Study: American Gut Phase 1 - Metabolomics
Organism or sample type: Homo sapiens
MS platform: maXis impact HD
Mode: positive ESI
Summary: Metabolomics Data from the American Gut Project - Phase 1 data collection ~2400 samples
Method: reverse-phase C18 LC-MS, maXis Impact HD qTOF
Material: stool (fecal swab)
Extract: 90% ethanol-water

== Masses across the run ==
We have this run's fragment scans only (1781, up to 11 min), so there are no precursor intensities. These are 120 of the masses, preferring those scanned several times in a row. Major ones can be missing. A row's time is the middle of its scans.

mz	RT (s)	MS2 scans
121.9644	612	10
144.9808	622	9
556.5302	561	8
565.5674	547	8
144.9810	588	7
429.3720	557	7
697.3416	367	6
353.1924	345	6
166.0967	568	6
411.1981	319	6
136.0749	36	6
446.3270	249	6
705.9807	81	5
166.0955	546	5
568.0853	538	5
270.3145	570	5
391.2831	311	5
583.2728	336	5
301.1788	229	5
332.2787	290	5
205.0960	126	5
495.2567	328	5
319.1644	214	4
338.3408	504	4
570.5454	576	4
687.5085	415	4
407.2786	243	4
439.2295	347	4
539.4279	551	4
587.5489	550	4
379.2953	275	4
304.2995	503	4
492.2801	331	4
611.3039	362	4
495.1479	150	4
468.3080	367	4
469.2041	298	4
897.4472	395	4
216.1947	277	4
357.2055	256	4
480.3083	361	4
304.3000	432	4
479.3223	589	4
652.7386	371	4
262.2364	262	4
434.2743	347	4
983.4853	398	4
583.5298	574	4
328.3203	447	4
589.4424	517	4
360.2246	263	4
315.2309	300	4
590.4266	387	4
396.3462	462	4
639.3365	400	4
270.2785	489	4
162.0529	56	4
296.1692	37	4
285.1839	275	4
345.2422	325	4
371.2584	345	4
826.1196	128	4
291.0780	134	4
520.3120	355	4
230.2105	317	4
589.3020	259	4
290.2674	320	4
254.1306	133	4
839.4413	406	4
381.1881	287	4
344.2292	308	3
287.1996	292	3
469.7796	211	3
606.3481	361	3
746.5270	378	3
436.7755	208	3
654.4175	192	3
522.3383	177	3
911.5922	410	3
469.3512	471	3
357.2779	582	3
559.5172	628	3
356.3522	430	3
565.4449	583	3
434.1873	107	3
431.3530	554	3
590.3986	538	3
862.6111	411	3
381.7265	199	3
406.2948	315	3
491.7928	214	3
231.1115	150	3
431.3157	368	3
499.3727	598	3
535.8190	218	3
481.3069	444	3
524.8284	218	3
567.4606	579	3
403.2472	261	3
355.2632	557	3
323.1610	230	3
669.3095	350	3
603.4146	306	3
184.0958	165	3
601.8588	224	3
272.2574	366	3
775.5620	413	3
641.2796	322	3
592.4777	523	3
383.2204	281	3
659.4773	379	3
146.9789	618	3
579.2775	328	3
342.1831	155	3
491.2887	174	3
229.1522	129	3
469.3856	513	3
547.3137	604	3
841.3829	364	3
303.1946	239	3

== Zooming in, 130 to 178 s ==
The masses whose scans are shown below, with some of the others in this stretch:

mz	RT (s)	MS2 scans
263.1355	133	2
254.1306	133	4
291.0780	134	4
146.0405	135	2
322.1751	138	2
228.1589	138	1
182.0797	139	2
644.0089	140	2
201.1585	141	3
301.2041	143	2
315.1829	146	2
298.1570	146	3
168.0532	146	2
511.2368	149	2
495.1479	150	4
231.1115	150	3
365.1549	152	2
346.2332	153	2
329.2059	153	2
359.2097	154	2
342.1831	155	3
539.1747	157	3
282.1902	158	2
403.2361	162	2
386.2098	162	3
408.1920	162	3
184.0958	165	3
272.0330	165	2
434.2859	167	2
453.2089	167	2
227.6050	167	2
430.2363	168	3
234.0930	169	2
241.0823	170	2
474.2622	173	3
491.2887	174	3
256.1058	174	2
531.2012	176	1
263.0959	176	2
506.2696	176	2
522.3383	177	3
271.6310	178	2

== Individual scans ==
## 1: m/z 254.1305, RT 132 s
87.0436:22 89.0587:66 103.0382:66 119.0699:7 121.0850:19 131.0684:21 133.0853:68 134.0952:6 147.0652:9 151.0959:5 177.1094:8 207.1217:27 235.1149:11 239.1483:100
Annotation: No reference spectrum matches. No formula scored well. Small ions: 134.0952 C9H12N+.

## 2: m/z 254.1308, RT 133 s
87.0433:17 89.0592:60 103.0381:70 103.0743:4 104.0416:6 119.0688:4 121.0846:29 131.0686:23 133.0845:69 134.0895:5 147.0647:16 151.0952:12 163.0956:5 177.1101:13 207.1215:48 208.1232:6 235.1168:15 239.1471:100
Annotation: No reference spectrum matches. No formula scored well.

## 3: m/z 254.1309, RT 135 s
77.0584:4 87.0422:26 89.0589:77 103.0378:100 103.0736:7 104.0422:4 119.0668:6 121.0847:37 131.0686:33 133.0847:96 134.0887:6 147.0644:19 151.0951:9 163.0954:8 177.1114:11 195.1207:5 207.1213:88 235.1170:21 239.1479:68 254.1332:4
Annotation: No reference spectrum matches. No formula scored well.

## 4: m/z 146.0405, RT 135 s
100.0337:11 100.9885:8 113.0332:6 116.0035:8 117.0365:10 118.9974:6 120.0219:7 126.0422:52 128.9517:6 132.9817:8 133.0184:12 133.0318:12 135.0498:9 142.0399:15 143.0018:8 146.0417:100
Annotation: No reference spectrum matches. No formula scored well. Neutral losses: CH2O2 to 100.0337.

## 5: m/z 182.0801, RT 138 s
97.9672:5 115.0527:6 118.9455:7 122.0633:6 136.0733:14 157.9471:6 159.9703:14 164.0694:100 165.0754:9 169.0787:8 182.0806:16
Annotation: Ion C9H12NO3+, likely [M+H]+ of C9H11NO3; structure open. A better scan would help confirm this.
Assigned peaks:
  164.0694 C9H10NO2+ (loss of H2O)
  182.0806 precursor

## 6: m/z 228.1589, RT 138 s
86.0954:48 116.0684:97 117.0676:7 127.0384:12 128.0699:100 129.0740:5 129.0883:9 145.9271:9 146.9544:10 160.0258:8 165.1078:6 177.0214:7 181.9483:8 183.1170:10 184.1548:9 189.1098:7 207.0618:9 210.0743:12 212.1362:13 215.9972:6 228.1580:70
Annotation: Ion C12H22NO3+, likely [M+H]+ of C12H21NO3; structure open. A better scan would help confirm this.
Assigned peaks:
  86.0954 C5H12N+ (loss of C7H10O3)
  127.0384 C6H7O3+ (loss of C6H15N)
  128.0699 C6H10NO2+ (loss of C6H12O)
  228.1580 precursor

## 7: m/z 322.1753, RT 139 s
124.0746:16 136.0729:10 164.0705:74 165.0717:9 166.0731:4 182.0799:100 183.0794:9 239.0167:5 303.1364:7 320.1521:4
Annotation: Ion formula probably C16H24N3O4+.
Assigned peaks:
  124.0746 C7H10NO+ (loss of C9H14N2O3)
  164.0705 C9H10NO2+ (loss of C7H14N2O2)
  182.0799 C9H12NO3+ (loss of C7H12N2O)
  183.0794 C13H11O+

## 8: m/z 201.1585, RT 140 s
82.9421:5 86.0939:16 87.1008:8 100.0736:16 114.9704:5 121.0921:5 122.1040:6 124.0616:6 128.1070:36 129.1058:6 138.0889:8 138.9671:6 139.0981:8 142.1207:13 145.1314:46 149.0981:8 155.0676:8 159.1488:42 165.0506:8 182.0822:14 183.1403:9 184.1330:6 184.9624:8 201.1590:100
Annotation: Ion formula probably C10H21N2O2+.

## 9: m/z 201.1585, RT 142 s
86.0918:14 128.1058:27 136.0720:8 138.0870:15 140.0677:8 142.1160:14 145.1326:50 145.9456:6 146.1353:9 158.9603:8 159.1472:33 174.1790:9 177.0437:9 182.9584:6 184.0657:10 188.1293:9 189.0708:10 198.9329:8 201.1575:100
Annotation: Ion formula probably C10H21N2O2+.

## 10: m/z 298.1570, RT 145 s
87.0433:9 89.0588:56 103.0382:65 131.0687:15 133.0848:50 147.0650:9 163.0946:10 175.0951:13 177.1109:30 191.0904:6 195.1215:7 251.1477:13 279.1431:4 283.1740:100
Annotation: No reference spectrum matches. No formula scored well. Small ions: 89.0588 C4H9O2+, 87.0433 C4H7O2+. Possible markers: 89.0588 (polyethylene glycol unit).

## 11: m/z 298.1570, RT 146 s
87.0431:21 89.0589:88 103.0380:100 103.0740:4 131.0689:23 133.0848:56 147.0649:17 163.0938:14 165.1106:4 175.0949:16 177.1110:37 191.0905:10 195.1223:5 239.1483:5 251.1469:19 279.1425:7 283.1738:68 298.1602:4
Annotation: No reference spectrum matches. No formula scored well. Small ions: 89.0589 C4H9O2+, 87.0431 C4H7O2+. Possible markers: 89.0589 (polyethylene glycol unit).

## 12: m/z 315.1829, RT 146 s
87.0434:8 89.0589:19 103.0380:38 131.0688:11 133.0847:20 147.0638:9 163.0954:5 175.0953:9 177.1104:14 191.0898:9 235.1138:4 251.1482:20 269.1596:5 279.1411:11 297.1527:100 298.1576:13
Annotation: Likely magnesium adduct ion: MgC15H31O3S+.

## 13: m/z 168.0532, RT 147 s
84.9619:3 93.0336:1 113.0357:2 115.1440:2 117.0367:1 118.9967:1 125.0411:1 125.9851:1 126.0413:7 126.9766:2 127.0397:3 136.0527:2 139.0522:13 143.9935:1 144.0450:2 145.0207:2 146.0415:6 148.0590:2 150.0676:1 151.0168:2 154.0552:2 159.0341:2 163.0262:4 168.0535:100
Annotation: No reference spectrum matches. No formula scored well. Neutral losses: C2H2O to 126.0413. Small ions: 93.0336 C6H5O+.

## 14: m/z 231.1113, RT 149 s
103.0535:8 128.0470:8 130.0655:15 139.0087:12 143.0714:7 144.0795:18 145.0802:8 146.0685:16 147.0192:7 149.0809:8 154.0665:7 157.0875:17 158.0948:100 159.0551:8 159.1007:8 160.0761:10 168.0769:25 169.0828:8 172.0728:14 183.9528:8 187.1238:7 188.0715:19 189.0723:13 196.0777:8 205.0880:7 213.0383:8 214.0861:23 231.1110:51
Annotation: Likely Tetrahydroharman-3-carboxylic acid, CC1NC(C(=O)O)Cc2c1[nH]c1ccccc21 (C13H14N2O2, [M+H]+). Likely class: Harmala alkaloids. A better scan would help confirm this.
Assigned peaks:
  103.0535 C8H7+ (loss of C5H8N2O2)
  144.0795 C10H10N+ (loss of C3H5NO2)
  157.0875 C11H11N+•
  158.0948 C11H12N+ (loss of C2H3NO2)
  159.0551 C9H7N2O+ (loss of C4H8O)
  214.0861 C13H12NO2+ (loss of NH3)
  231.1110 precursor
Ranked candidates for C13H14N2O2 [M+H]+:
  Tetrahydroharman-3-carboxylic acid, CC1NC(C(=O)O)Cc2c1[nH]c1ccccc21 (0.73)
  other (0.27)

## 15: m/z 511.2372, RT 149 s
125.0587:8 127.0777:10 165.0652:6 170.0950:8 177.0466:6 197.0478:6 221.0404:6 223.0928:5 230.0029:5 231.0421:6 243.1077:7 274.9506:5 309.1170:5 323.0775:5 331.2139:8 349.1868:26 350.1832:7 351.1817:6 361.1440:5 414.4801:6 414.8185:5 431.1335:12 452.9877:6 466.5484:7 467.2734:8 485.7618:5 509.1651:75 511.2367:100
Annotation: Ion formula probably C20H40NaO13+. Another ion of the same compound would help confirm this.

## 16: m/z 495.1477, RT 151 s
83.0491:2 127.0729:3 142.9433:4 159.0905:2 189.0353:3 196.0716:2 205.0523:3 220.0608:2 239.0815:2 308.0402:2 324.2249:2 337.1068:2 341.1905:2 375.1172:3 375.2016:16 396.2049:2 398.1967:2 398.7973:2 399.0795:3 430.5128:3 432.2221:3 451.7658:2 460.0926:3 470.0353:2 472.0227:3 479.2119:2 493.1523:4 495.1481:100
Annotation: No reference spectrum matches. No formula scored well. Small ions: 159.0905 C10H11N2+, 83.0491 C5H7O+.

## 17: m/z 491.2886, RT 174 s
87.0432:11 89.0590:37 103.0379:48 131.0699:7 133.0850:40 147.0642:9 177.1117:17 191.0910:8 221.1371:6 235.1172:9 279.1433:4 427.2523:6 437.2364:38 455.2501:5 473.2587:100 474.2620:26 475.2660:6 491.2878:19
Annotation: Ion formula probably C28H44O5P+. The call may need more than this one scan.

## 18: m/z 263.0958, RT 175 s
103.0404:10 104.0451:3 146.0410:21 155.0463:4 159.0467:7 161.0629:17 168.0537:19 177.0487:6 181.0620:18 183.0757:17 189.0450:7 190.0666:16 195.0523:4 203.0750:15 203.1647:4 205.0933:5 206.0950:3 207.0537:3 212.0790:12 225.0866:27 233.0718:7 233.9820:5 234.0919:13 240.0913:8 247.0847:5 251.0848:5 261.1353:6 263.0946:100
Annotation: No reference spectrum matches. No formula scored well.

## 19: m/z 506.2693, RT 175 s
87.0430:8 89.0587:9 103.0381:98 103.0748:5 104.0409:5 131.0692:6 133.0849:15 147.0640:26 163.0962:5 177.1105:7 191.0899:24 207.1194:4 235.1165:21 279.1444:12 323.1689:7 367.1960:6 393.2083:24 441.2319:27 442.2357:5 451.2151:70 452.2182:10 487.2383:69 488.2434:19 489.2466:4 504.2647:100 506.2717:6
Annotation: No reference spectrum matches. No formula scored well. Small ions: 103.0381 C4H7O3+, 89.0587 C4H9O2+, 87.0430 C4H7O2+.

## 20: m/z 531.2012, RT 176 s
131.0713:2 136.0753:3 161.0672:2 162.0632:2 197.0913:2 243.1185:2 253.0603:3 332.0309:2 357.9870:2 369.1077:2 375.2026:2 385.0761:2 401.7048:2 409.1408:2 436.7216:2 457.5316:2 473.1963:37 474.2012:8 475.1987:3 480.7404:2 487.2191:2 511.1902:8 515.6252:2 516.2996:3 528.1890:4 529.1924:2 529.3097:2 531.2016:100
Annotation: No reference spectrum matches. No formula scored well. Neutral losses: HF to 511.1902. Small ions: 136.0753 C8H10NO+.

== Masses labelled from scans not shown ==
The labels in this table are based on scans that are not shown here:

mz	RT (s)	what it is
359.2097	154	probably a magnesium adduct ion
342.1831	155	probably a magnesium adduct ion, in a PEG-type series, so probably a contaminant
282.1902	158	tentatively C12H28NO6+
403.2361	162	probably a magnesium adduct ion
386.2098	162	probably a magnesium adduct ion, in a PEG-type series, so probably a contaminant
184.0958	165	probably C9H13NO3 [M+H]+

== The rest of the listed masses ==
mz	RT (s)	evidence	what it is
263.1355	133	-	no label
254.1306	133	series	probably a PEG-type polymer or detergent, one of a series 44.026 Da apart in neutral mass
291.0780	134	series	probably a PEG-type polymer or detergent, one of a series 44.026 Da apart in neutral mass
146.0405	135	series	probably a PEG-type polymer or detergent, one of a series 44.026 Da apart in neutral mass
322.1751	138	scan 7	tentatively C16H24N3O4+
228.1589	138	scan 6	probably C12H21NO3 [M+H]+
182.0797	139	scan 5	probably C9H11NO3 [M+H]+
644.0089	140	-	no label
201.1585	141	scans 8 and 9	tentatively C10H21N2O2+
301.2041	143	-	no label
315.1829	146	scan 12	probably a magnesium adduct ion
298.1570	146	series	probably a PEG-type polymer or detergent, one of a series 44.026 Da apart in neutral mass
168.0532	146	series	probably a PEG-type polymer or detergent, one of a series 44.026 Da apart in neutral mass
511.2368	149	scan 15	tentatively C20H40NaO13+
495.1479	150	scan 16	no label
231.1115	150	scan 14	likely Tetrahydroharman-3-carboxylic acid, C13H14N2O2 [M+H]+
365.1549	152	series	probably a PEG-type polymer or detergent, one of a series 44.026 Da apart in neutral mass
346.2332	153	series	probably a PEG-type polymer or detergent, one of a series 44.026 Da apart in neutral mass
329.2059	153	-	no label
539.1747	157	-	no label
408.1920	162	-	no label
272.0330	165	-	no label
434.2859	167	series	probably a PEG-type polymer or detergent, one of a series 44.026 Da apart in neutral mass
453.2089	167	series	probably a PEG-type polymer or detergent, one of a series 44.026 Da apart in neutral mass
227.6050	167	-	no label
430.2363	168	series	probably a PEG-type polymer or detergent, one of a series 44.026 Da apart in neutral mass
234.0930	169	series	probably a PEG-type polymer or detergent, one of a series 44.026 Da apart in neutral mass
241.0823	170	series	probably a PEG-type polymer or detergent, one of a series 44.026 Da apart in neutral mass
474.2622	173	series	probably a PEG-type polymer or detergent, one of a series 44.026 Da apart in neutral mass
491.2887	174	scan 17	tentatively C28H44O5P+
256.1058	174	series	probably a PEG-type polymer or detergent, one of a series 44.026 Da apart in neutral mass
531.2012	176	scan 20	no label
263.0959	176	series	probably a PEG-type polymer or detergent, one of a series 44.026 Da apart in neutral mass
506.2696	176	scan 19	no label
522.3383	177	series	probably a PEG-type polymer or detergent, one of a series 44.026 Da apart in neutral mass
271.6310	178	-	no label